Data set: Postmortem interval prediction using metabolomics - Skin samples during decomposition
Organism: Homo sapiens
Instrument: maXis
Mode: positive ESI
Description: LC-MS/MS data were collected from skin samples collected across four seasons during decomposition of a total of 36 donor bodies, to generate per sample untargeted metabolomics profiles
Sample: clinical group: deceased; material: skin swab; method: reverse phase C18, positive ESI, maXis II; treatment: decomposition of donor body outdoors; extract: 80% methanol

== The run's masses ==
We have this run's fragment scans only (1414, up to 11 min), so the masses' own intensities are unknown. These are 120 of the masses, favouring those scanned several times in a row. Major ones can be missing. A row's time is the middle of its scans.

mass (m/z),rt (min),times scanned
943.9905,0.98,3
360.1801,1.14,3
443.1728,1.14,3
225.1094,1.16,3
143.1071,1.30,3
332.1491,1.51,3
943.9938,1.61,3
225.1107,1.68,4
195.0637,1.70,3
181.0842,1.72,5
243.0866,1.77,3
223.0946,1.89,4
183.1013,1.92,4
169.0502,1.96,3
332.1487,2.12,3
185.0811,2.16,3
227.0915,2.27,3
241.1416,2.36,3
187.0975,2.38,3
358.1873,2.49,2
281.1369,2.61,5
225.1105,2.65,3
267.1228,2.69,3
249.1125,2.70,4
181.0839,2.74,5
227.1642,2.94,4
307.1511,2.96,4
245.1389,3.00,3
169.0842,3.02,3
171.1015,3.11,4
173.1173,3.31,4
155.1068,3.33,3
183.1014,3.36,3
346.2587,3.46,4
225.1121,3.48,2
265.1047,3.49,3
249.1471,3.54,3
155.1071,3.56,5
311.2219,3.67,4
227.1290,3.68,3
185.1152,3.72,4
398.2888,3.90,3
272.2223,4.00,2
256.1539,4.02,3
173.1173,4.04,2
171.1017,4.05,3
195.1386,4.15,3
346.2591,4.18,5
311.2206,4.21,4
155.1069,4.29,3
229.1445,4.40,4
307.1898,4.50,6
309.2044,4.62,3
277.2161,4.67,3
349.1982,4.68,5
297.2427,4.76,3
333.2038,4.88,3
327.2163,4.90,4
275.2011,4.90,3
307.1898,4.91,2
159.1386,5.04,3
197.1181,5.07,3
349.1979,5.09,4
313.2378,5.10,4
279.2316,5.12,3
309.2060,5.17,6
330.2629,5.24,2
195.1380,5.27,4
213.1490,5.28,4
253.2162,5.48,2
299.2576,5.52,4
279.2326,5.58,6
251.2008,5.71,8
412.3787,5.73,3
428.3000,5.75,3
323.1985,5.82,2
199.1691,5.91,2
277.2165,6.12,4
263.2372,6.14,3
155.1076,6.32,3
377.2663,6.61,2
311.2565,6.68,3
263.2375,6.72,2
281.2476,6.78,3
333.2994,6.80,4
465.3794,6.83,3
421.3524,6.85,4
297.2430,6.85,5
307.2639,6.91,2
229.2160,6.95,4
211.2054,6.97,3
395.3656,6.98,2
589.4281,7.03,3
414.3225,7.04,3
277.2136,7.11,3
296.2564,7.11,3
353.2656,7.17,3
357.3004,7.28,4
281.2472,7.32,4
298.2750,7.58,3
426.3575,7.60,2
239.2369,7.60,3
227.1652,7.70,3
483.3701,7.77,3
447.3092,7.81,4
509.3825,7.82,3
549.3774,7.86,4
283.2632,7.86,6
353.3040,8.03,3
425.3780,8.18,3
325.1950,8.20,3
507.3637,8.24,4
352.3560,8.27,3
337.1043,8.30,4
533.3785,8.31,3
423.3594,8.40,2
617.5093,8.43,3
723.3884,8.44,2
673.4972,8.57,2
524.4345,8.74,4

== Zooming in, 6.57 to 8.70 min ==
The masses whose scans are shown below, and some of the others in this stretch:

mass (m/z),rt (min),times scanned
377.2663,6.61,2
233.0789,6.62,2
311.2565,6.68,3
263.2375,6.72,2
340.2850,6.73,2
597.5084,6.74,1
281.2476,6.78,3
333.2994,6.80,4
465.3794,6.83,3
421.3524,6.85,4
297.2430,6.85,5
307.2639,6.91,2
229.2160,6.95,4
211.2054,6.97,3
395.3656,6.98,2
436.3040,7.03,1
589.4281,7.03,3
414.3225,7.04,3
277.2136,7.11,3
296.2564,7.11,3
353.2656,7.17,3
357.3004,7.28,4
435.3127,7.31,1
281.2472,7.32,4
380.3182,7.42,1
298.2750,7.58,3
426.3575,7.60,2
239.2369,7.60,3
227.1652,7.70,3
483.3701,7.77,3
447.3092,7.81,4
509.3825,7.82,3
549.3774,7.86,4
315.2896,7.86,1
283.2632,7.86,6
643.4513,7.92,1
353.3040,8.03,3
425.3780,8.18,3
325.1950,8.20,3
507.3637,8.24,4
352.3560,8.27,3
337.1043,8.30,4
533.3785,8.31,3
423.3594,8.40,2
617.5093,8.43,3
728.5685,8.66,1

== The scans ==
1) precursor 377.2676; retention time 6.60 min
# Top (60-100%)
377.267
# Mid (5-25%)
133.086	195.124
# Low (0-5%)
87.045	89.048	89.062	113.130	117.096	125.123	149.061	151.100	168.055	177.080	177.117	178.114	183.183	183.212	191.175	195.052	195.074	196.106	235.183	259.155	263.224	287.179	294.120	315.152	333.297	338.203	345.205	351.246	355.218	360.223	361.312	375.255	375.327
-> Best ion formula, uncertain: C21H38NaO4+. This ion alone may not settle the call.

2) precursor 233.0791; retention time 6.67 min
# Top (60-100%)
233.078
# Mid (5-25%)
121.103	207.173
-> Composition C11H14NaO4+; not identified further. This ion alone may not settle the call.

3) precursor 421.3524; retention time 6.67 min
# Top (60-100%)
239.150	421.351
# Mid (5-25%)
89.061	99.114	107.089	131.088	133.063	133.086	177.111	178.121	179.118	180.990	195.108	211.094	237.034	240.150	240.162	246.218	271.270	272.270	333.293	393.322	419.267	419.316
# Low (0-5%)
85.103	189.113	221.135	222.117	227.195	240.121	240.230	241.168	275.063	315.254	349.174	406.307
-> Ion C23H49O6+, likely [M+H]+ of C23H48O6; structure open. This scan alone may not settle the call.
Candidates for C23H48O6 [M+H]+, with the chance of each: 2-[2-[2-[2-(2-tridecoxyethoxy)ethoxy]ethoxy]ethoxy]ethanol, CCCCCCCCCCCCCOCCOCCOCCOCCOCCO (0.31) | CCCCCCCOCCOCCOCCOCCOCCOCCCCCC (0.05) | CCCCCCCCOCCOCCOCCOCCOCCOCCCCC (0.04) | CCC(CCCCCCOCCOCCOCCOCCOCCO)CC(C)C (0.03) | not listed (0.57)
Peaks: 421.351 C23H49O6+ precursor | 393.322 C21H45O6+ | 239.150 C10H23O6+ | 189.113 C9H17O4+ | 133.063 C9H9O+

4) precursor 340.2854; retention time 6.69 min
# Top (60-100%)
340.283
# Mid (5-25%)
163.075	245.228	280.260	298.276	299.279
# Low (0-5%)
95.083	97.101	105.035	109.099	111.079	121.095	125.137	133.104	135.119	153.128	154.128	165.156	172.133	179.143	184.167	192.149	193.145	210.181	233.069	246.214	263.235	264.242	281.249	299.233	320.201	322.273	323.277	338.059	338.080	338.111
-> Best ion formula, uncertain: C20H38NO3+.
Peaks: 340.283 C20H38NO3+ precursor | 322.273 C20H36NO2+ | 298.276 C18H36NO2+ | 281.249 C18H33O2+ | 263.235 C18H31O+ | 245.228 C18H29+ | 179.143 C12H19O+ | 172.133 C9H18NO2+ | 163.075 C10H11O2+ | 153.128 C10H17O+ | 135.119 C10H15+ | 105.035 C7H5O+ | 97.101 C7H13+

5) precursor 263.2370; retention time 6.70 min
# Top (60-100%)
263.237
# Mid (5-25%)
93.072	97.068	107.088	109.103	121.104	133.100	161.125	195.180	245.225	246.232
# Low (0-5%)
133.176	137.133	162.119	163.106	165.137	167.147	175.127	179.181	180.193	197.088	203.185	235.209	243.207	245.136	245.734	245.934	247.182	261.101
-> Best ion formula, uncertain: C18H31O+.

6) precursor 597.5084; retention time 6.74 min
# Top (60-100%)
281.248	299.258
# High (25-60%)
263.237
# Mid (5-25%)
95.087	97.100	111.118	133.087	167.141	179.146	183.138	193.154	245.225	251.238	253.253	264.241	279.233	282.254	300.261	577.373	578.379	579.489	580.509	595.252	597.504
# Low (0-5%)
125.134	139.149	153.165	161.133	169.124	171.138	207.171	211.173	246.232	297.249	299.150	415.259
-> Best ion formula, uncertain: C36H69O6+.
Peaks: 597.504 C36H69O6+ precursor | 299.258 C18H35O3+ | 281.248 C18H33O2+ | 279.233 C18H31O2+ | 263.237 C18H31O+ | 253.253 C17H33O+ | 251.238 C17H31O+ | 245.225 C18H29+ | 183.138 C11H19O2+ | 169.124 C10H17O2+ | 111.118 C8H15+ | 97.100 C7H13+ | 95.087 C7H11+

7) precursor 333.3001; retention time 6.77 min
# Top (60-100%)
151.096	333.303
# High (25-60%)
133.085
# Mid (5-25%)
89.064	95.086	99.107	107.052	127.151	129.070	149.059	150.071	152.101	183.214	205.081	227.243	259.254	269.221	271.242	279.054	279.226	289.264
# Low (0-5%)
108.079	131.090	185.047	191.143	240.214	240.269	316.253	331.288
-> Best ion formula, uncertain: C19H41O4+. Class: Organooxygen compounds.
Candidates for C19H40O4 [M+H]+, with the chance of each: 2-[2-(2-tridecoxyethoxy)ethoxy]ethanol, CCCCCCCCCCCCCOCCOCCOCCO (0.38) | 2-[2-(2-tridecan-2-yloxyethoxy)ethoxy]ethanol, CCCCCCCCCCCC(C)OCCOCCOCCO (0.04) | 2-[2-(2-tridecan-6-yloxyethoxy)ethoxy]ethanol, CCCCCCCC(CCCCC)OCCOCCOCCO (0.03) | 2-[2-[2-(11-methyldodecoxy)ethoxy]ethoxy]ethanol, CC(C)CCCCCCCCCCOCCOCCOCCO (0.03) | not listed (0.52)
Peaks: 333.303 C19H41O4+ precursor | 151.096 C6H15O4+ | 95.086 C7H11+

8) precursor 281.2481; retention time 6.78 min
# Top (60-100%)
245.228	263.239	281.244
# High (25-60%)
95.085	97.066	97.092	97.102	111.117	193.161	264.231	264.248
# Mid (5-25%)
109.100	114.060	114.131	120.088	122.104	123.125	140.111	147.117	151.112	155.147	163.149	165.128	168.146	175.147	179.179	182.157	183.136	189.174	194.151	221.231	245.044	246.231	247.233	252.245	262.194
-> Composition C18H33O2+; not identified further.

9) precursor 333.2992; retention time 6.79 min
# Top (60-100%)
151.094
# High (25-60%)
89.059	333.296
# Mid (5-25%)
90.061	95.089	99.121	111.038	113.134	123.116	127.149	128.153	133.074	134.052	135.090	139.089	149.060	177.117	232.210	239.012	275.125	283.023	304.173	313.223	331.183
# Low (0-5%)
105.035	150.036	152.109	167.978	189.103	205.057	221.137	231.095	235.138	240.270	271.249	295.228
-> Best ion formula, uncertain: C19H41O4+.

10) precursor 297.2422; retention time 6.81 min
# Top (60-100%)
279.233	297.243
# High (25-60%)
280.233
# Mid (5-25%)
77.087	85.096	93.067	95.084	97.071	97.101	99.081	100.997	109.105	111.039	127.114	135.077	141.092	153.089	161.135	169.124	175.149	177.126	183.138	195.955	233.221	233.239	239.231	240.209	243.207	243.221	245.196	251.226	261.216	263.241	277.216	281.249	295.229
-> Best ion formula, uncertain: C18H33O3+.
Peaks: 297.243 C18H33O3+ precursor | 279.233 C18H31O2+ | 183.138 C11H19O2+ | 169.124 C10H17O2+ | 141.092 C8H13O2+ | 99.081 C6H11O+ | 97.101 C7H13+ | 95.084 C7H11+

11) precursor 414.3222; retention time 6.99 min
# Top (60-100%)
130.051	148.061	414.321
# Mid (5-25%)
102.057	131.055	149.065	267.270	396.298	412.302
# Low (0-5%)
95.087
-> [M+H]+ of C23H43NO5; probably Glu-C18:0, CCCCCCCCCCCCCCCCCC(=O)NC(CCC(=O)O)C(=O)O or a near isomer. Class: Carboxylic acids and derivatives.
Peaks: 414.321 C23H44NO5+ precursor | 267.270 C18H35O+ | 148.061 C5H10NO4+ | 130.051 C5H8NO3+

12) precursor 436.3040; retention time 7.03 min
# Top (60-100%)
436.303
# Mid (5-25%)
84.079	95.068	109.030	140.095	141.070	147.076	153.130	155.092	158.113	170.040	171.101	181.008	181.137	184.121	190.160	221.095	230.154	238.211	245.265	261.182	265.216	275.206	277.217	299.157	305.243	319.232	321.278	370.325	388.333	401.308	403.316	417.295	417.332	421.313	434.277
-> Elutes with scan 11, and the two masses fit one molecule, C23H43NO5, as [M+H]+ there and [M+Na]+ here. The ion is then C23H43NNaO5+.

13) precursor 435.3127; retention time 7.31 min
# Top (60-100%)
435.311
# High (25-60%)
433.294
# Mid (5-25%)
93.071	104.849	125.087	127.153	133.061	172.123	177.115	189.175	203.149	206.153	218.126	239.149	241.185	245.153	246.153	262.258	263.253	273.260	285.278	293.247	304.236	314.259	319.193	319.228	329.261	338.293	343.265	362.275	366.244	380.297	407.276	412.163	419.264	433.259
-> Precursor loses C6H10O5 to 273.260. Low-mass fragments fit 93.071 C7H9+. No confident formula. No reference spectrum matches.

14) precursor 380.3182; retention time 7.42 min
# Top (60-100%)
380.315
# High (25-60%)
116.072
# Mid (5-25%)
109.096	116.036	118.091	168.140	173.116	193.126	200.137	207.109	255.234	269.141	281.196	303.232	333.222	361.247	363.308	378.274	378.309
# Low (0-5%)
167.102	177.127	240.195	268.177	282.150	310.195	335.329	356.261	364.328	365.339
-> Composition C23H42NO3+; not identified further. This scan alone may not settle the call.

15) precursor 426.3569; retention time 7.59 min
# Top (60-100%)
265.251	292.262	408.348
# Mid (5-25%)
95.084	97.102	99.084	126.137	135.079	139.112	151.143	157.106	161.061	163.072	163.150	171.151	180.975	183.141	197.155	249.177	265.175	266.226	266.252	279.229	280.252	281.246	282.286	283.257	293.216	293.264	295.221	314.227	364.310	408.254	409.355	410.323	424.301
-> Composition C25H48NO4+; not identified further.
Peaks: 410.323 C24H44NO4+ | 408.348 C25H46NO3+ | 292.262 C19H34NO+ | 281.246 C18H33O2+ | 279.229 C18H31O2+ | 265.251 C18H33O+ | 197.155 C12H21O2+ | 163.150 C12H19+ | 161.061 C10H9O2+ | 139.112 C9H15O+ | 135.079 C9H11O+ | 97.102 C7H13+

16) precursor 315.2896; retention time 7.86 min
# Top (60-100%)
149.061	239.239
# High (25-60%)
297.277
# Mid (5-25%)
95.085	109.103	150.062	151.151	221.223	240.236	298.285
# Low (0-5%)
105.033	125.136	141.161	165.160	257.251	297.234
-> Ion C19H39O3+, likely [M+H]+ of C19H38O3; structure open. Class: Fatty Acyls.
Candidates for C19H38O3 [M+H]+, with the chance of each: 3-hydroxypropyl hexadecanoate, CCCCCCCCCCCCCCCC(=O)OCCCO (0.18) | 2-hydroxypropyl hexadecanoate, CCCCCCCCCCCCCCCC(=O)OCC(C)O (0.05) | not listed (0.77)
Peaks: 297.277 C19H37O2+ | 257.251 C16H33O2+ | 239.239 C16H31O+ | 109.103 C8H13+ | 95.085 C7H11+

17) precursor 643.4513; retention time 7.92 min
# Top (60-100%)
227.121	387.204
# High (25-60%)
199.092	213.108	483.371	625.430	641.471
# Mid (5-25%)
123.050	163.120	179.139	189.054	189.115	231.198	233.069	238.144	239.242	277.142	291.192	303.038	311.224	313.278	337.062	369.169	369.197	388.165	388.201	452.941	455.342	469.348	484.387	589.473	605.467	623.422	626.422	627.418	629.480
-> Candidate ion formulas, none certain: C34H63N2O9+ 0.08. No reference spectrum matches.

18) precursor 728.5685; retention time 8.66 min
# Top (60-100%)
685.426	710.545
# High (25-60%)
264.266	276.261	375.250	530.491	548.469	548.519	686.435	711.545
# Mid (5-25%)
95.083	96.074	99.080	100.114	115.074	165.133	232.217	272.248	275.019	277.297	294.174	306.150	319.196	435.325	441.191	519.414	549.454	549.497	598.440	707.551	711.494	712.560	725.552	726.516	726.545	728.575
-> Best ion formula, uncertain: C41H78NO9+. This scan alone may not settle the call. Some main peaks are unassigned, so the spectrum may be mixed.

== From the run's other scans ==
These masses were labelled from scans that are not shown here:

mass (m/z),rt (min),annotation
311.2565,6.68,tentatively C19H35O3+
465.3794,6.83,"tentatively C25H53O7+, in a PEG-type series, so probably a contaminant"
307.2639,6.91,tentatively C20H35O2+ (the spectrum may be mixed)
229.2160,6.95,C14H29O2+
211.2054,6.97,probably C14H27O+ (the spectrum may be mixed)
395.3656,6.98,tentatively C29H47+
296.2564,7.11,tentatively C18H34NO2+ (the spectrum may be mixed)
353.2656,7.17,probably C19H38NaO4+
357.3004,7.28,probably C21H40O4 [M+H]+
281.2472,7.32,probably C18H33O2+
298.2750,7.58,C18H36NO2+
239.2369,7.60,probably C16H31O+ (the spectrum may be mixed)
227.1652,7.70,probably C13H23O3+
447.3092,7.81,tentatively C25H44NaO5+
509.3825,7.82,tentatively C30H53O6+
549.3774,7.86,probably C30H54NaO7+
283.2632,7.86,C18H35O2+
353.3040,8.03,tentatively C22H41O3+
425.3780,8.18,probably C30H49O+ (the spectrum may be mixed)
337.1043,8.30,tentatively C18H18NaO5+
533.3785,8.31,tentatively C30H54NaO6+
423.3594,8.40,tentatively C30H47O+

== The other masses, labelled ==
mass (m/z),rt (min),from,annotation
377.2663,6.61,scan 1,tentatively C21H38NaO4+
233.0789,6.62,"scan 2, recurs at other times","probably C11H14NaO4+ (perhaps background, or a peak's tail)"
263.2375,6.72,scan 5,tentatively C18H31O+
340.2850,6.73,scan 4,tentatively C20H38NO3+
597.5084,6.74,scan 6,tentatively C36H69O6+
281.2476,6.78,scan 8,probably C18H33O2+
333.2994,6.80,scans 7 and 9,"tentatively C19H41O4+, in a PEG-type series, so probably a contaminant"
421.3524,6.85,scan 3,"probably C23H48O6 [M+H]+, in a PEG-type series, so probably a contaminant"
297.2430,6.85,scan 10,tentatively C18H33O3+
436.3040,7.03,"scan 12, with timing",probably [M+Na]+ of the molecule that gives 414.3225 (likely Glu-C18:0 or an isomer)
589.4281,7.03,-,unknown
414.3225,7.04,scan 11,"likely Glu-C18:0 or an isomer, C23H43NO5 [M+H]+"
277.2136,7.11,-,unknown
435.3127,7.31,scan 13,unknown
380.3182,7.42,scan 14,probably C23H42NO3+
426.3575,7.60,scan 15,C25H48NO4+
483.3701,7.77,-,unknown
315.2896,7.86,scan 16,probably C19H38O3 [M+H]+
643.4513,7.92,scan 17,unknown
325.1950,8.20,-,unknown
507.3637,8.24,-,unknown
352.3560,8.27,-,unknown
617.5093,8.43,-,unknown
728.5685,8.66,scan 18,tentatively C41H78NO9+ (the spectrum may be mixed)

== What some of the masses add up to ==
- At 7.04 min, 2 masses probably come from one molecule, likely Glu-C18:0 or an isomer (C23H43NO5): 414.3225 [M+H]+ and 436.3040 [M+Na]+.